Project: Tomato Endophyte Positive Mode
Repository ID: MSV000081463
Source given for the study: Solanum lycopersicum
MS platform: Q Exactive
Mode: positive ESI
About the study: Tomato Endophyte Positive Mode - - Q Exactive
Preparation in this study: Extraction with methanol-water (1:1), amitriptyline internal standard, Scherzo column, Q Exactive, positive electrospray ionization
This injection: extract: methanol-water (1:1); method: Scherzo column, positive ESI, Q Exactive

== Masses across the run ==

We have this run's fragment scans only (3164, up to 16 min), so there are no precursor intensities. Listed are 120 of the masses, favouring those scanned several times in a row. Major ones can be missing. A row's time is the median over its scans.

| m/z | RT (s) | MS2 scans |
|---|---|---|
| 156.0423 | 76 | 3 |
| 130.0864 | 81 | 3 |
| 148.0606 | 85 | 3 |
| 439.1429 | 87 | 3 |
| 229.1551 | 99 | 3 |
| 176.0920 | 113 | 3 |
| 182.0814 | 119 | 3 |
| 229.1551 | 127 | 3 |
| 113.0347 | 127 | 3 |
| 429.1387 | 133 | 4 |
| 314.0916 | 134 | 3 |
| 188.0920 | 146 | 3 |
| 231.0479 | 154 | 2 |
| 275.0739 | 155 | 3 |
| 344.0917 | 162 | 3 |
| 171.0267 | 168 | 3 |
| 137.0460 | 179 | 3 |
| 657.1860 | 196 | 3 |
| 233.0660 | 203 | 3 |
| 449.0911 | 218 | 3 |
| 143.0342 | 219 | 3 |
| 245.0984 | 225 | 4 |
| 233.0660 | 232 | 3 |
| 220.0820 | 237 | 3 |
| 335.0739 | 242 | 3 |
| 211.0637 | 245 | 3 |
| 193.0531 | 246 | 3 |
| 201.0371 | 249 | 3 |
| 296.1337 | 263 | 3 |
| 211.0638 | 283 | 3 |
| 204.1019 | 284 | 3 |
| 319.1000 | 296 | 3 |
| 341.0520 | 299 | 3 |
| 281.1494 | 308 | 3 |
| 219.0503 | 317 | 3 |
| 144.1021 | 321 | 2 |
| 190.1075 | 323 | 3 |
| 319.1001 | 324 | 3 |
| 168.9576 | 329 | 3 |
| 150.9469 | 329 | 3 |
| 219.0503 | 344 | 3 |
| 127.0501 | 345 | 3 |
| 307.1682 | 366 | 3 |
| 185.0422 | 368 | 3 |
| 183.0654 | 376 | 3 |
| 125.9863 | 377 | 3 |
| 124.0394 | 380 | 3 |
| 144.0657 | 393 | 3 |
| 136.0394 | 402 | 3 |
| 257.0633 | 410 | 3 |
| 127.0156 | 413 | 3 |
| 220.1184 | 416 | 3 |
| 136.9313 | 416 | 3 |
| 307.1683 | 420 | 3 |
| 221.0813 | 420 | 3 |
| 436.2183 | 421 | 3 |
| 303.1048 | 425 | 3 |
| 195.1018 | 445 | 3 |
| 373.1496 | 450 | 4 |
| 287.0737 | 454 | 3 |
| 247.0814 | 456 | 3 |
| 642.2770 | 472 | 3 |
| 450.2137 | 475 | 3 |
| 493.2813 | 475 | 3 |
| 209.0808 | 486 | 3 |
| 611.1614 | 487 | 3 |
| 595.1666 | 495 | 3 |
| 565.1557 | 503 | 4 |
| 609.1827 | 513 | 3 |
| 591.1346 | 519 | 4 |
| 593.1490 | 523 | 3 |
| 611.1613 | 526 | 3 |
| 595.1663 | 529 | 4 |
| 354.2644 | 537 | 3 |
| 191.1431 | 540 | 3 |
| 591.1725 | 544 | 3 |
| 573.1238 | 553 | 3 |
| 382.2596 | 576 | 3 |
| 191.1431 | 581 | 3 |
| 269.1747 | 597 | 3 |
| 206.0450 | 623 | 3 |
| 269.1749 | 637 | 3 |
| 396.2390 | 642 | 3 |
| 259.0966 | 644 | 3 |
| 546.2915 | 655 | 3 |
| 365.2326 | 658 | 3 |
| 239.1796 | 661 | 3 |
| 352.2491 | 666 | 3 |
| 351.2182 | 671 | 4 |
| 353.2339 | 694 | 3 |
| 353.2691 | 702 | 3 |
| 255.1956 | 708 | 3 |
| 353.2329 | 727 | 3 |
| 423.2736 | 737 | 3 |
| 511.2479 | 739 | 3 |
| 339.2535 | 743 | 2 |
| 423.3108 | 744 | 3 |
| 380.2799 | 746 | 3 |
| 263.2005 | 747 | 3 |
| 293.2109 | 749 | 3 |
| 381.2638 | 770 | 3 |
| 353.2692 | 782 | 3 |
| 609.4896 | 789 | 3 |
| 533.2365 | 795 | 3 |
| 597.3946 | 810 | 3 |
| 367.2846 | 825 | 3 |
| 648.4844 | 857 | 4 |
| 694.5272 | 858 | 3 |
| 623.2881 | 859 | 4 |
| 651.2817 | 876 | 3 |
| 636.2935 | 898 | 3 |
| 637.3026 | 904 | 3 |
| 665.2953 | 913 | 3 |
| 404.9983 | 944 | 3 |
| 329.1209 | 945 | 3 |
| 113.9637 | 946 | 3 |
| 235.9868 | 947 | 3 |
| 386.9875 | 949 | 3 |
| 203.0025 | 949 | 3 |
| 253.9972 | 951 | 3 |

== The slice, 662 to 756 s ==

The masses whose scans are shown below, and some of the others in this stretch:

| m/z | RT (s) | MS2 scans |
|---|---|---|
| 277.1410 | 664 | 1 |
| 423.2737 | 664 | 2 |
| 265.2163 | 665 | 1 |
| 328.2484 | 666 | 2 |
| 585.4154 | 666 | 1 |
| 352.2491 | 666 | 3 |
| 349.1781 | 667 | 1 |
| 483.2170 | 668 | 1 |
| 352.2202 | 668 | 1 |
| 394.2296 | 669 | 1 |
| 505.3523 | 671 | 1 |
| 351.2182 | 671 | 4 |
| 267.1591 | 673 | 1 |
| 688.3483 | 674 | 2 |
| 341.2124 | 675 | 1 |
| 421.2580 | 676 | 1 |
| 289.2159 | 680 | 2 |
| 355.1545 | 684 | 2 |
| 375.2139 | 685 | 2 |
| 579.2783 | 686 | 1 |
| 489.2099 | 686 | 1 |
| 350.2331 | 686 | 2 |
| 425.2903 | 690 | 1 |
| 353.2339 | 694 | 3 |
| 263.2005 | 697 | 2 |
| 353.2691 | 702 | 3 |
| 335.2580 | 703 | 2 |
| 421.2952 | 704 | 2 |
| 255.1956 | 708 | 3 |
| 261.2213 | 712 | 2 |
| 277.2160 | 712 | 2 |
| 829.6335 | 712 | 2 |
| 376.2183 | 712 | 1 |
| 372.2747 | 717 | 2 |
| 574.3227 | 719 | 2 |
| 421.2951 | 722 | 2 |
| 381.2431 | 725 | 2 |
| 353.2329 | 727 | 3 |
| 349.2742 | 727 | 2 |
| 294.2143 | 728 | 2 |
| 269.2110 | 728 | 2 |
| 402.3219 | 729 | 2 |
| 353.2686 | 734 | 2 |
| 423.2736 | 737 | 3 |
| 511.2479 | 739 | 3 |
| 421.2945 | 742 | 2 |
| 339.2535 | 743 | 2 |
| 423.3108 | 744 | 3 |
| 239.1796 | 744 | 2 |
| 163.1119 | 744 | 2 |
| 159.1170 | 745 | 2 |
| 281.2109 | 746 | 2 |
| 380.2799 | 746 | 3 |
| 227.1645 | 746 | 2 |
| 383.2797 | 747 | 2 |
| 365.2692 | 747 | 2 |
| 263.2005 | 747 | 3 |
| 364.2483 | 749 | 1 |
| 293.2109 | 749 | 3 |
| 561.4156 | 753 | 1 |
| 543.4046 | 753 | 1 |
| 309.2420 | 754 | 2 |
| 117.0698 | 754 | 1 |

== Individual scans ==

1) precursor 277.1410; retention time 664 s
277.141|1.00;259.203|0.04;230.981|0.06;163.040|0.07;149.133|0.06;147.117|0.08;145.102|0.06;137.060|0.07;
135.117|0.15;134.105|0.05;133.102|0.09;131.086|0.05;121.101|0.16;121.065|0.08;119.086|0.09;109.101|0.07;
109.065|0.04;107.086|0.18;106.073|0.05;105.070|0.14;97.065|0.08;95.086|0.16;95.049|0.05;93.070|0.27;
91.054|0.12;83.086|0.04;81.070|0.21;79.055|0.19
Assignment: Likely formula C14H22O4 ([M+Na]+, ion C14H22NaO4+).

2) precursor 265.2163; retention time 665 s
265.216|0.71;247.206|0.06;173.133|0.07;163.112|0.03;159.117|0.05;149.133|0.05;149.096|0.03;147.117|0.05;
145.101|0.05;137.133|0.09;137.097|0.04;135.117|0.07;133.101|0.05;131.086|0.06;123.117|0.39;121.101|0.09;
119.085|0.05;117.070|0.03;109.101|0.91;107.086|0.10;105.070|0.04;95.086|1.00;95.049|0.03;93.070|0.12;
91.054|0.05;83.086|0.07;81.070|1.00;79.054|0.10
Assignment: A weak lead: FA 16:3 methyl ester, C17H28O2, [M+H]+.

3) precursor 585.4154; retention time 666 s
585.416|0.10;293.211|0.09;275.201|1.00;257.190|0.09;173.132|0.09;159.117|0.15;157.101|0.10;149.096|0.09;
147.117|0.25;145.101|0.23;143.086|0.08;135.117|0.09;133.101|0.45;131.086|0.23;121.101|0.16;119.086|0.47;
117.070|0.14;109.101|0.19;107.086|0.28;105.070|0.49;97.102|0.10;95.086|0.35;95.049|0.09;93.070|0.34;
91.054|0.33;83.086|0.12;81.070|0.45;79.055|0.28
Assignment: Ion formula C36H57O6+; adduct and structure open.

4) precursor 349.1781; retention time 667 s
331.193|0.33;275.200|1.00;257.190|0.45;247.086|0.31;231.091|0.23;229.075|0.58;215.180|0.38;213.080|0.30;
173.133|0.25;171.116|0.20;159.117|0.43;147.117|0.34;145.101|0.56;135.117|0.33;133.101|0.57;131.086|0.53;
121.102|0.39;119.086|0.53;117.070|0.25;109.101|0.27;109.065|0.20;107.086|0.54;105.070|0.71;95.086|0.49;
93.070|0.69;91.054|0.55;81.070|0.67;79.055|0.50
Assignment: Likely formula C18H30O4 ([M+K]+, ion C18H30KO4+).

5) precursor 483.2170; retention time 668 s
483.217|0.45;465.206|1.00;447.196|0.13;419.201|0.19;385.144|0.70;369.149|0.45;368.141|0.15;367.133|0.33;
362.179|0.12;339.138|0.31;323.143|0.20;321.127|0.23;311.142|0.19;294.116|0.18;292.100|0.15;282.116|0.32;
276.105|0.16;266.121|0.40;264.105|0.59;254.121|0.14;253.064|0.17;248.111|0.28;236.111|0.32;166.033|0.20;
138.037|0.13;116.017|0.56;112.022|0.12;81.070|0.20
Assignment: Ion formula probably C23H35N2O7S+. This scan alone may not settle the call.

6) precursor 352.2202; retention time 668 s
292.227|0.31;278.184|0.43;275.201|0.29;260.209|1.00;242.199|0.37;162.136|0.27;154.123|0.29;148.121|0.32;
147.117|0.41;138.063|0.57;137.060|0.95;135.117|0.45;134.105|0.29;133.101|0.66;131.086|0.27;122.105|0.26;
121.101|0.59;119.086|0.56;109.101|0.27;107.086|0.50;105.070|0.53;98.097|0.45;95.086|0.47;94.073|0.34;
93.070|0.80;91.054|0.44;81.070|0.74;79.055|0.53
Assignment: Ion formula probably C20H31O5+. The selected precursor is its M+1 isotope peak.

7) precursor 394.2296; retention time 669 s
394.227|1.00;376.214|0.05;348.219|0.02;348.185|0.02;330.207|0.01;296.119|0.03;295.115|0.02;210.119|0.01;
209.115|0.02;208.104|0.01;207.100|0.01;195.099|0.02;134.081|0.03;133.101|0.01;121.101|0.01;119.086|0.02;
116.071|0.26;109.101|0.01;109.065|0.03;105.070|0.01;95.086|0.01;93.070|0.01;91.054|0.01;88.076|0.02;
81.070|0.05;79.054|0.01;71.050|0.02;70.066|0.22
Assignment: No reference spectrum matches. No formula scored well. Fragments with one fitting formula: 134.081 C5H12NO3+, 116.071 C5H10NO2+, 109.065 C7H9O+, 81.070 C6H9+, 70.066 C4H8N+.

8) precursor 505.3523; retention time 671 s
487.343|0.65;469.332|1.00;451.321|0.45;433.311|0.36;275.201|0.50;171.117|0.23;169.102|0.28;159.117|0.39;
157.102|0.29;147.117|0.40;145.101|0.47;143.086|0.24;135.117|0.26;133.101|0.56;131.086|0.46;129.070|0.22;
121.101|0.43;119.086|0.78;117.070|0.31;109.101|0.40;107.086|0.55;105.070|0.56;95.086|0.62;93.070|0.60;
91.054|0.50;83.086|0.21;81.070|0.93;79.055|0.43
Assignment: Ion formula C30H49O6+; adduct and structure open.

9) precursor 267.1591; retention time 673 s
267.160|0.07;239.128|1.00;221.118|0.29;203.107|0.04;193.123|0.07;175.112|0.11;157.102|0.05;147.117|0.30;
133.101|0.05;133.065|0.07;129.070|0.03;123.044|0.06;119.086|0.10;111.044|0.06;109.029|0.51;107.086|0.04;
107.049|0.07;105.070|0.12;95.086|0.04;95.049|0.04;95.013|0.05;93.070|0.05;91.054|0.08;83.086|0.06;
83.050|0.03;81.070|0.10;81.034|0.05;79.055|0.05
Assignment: Likely formula C15H22O4 ([M+H]+, ion C15H23O4+). Class: Fatty Acyls.
Candidates for C15H22O4 [M+H]+, with the chance of each:
  CCOC(=O)CCCCCCCc1ccc(C=O)o1 (in silico) 0.15
  not listed 0.85

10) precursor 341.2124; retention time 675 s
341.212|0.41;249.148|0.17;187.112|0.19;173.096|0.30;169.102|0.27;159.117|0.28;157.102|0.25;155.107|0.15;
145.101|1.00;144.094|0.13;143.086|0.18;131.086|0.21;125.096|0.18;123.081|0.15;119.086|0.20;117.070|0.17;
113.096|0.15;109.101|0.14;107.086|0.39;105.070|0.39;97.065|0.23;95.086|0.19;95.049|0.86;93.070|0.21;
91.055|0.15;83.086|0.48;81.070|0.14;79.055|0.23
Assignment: Ion formula C22H29O3+; adduct and structure open.

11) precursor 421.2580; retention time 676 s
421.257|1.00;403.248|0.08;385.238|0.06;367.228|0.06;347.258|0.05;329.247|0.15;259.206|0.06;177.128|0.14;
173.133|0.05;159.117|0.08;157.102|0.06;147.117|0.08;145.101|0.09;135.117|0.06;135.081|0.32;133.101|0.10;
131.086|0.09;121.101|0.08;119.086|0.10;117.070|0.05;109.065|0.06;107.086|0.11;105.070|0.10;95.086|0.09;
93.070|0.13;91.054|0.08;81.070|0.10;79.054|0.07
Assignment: Ion formula probably C24H37O6+. Another ion of the same compound would help confirm this.

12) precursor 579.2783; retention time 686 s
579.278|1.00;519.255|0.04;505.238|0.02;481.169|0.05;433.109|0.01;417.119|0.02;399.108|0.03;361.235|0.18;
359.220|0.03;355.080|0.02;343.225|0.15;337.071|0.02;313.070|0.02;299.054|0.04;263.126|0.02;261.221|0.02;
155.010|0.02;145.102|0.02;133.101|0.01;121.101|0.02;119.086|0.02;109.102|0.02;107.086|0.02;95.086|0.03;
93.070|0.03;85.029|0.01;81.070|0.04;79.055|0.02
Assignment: Likely formula C28H44O11 ([M+Na]+, ion C28H44NaO11+).

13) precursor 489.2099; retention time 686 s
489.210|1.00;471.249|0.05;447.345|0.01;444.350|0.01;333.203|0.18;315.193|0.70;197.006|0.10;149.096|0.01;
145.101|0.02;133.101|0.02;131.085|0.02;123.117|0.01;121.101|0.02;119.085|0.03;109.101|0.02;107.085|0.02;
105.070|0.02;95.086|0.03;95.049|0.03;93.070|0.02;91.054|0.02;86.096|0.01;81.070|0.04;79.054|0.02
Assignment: Likely formula C24H34O9 ([M+Na]+, ion C24H34NaO9+).

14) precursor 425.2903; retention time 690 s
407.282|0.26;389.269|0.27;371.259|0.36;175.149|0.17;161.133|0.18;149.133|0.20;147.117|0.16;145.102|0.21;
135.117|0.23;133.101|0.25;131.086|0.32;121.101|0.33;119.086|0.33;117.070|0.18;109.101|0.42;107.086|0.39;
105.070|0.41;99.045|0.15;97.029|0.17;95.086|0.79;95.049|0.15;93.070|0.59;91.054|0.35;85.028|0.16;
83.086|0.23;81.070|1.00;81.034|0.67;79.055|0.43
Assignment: Ion formula C24H41O6+; adduct and structure open.

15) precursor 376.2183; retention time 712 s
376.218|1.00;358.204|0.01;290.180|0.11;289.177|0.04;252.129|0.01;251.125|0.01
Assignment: Ion formula probably C20H32NaO5+. The selected precursor is its M+1 isotope peak.

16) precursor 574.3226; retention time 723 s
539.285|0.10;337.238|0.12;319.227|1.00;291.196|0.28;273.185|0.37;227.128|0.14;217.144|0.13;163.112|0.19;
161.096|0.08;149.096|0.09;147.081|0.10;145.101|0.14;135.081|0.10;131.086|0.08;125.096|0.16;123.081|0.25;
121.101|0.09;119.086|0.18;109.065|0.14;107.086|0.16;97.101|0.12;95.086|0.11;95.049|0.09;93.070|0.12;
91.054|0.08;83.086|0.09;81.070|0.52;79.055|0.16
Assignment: Likely formula C28H44O11 ([M+NH4]+, ion C28H48NO11+).

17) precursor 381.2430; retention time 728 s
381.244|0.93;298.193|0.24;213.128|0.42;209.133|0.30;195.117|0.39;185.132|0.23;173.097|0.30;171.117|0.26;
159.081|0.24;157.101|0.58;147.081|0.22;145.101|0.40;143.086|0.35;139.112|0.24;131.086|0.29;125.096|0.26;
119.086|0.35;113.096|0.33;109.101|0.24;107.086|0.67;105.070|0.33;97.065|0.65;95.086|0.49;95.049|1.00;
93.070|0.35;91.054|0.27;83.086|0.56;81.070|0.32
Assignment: Ion formula C25H33O3+; adduct and structure open.

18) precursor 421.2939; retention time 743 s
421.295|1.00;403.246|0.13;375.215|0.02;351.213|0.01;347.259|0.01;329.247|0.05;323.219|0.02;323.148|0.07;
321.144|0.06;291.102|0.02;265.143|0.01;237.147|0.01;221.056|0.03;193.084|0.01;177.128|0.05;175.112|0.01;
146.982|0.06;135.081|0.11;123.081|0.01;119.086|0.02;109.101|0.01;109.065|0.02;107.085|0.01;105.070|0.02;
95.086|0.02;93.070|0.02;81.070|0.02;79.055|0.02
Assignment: Ion formula probably C25H41O5+. This scan alone may not settle the call.

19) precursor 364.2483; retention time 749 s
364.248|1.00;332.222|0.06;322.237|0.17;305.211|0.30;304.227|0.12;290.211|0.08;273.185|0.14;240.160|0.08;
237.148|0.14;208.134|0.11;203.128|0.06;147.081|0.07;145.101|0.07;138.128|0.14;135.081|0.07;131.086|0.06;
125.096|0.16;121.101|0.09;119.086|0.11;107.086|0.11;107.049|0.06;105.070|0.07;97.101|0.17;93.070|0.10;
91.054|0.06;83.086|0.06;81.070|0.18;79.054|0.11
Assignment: Ion formula C21H34NO4+; adduct and structure open.

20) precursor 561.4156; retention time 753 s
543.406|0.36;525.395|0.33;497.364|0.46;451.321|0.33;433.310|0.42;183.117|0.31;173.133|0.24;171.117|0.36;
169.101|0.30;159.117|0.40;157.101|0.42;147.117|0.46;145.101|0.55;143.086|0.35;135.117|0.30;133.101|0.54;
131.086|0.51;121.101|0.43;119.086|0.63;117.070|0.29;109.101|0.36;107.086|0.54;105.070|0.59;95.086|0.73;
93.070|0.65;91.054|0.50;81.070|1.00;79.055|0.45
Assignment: Likely formula C34H56O6 ([M+H]+, ion C34H57O6+).

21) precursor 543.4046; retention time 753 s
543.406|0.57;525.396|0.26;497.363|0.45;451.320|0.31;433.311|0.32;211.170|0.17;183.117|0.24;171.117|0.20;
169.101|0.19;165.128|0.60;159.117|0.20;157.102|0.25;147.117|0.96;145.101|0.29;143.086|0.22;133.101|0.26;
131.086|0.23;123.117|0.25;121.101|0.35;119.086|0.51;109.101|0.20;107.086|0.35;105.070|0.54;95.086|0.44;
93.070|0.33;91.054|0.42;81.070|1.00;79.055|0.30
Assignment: Comes out with scan 20, and together they fit one molecule, C34H56O6, as [M+H]+ there and [M+H-H2O]+ here. So this ion is probably C34H55O5+.

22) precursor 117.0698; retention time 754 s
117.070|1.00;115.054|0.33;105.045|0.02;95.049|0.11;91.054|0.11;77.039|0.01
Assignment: Ion formula C9H9+; adduct and structure open.

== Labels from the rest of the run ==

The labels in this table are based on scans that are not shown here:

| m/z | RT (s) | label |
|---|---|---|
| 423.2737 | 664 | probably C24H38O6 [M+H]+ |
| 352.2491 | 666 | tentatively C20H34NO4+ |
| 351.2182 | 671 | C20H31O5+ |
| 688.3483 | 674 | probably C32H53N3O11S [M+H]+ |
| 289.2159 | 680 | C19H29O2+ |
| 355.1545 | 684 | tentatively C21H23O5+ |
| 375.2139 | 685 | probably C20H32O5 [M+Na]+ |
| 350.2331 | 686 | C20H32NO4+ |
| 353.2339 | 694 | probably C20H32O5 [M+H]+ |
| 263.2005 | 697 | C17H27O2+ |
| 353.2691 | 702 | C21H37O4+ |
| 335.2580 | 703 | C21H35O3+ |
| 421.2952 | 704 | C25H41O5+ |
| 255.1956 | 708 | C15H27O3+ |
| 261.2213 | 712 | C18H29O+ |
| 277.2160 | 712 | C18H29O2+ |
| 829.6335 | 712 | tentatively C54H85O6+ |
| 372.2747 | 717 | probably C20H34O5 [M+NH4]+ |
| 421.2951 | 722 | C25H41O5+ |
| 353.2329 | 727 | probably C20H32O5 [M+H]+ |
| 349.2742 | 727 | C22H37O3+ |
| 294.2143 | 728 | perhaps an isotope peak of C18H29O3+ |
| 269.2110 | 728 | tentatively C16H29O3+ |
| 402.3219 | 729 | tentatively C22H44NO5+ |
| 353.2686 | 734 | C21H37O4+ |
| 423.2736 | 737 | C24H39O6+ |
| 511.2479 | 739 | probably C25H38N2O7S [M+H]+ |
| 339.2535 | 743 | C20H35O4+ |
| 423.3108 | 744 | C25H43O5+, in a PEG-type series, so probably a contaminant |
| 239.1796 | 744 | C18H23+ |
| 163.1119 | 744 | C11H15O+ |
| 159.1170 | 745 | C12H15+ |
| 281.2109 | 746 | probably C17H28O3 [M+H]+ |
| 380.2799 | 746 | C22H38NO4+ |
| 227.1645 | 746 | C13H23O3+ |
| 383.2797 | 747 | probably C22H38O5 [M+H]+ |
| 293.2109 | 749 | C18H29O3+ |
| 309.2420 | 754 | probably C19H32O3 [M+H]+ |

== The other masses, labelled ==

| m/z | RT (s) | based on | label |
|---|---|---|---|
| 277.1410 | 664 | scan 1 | probably C14H22O4 [M+Na]+ |
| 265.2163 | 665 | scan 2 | tentatively FA 16:3 methyl ester, C17H28O2 [M+H]+ |
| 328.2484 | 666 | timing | probably [M+NH4]+ of the molecule that gives 349.1781 (C18H30O4) |
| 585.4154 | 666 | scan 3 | C36H57O6+ |
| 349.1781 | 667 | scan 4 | probably C18H30O4 [M+K]+ |
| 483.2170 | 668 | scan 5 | tentatively C23H35N2O7S+ |
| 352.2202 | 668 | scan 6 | perhaps an isotope peak of C20H31O5+ |
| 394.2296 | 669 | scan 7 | unlabelled |
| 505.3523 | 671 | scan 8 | C30H49O6+ |
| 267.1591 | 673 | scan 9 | probably C15H22O4 [M+H]+ |
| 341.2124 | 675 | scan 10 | C22H29O3+ |
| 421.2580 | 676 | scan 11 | tentatively C24H37O6+ |
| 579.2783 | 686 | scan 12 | probably C28H44O11 [M+Na]+ |
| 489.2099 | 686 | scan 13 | probably C24H34O9 [M+Na]+ |
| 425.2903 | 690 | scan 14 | C24H41O6+ |
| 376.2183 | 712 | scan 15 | perhaps an isotope peak of C20H32NaO5+ |
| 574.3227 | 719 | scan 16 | probably C28H44O11 [M+NH4]+ |
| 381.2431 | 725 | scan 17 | C25H33O3+ |
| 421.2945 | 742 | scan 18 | tentatively C25H41O5+ |
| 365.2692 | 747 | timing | probably [M+H-H2O]+ of the molecule that gives 383.2797 (C22H38O5) |
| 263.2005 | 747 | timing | probably [M+H-H2O]+ of the molecule that gives 281.2109 (C17H28O3) |
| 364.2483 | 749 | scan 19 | C21H34NO4+ |
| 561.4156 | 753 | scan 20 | probably C34H56O6 [M+H]+ |
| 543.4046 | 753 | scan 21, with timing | probably [M+H-H2O]+ of the molecule that gives 561.4156 (C34H56O6) |
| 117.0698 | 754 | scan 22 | probably C9H9+ |

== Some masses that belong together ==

- At 667 s, 2 masses probably come from one molecule, C18H30O4: 349.1781 [M+K]+ and 328.2484 [M+NH4]+.
- At 746 s, 2 masses probably come from one molecule, C17H28O3: 281.2109 [M+H]+ and 263.2005 [M+H-H2O]+.
- At 747 s, 2 masses probably come from one molecule, C22H38O5: 383.2797 [M+H]+ and 365.2692 [M+H-H2O]+.
- At 753 s, 2 masses probably come from one molecule, C34H56O6: 561.4156 [M+H]+ and 543.4046 [M+H-H2O]+.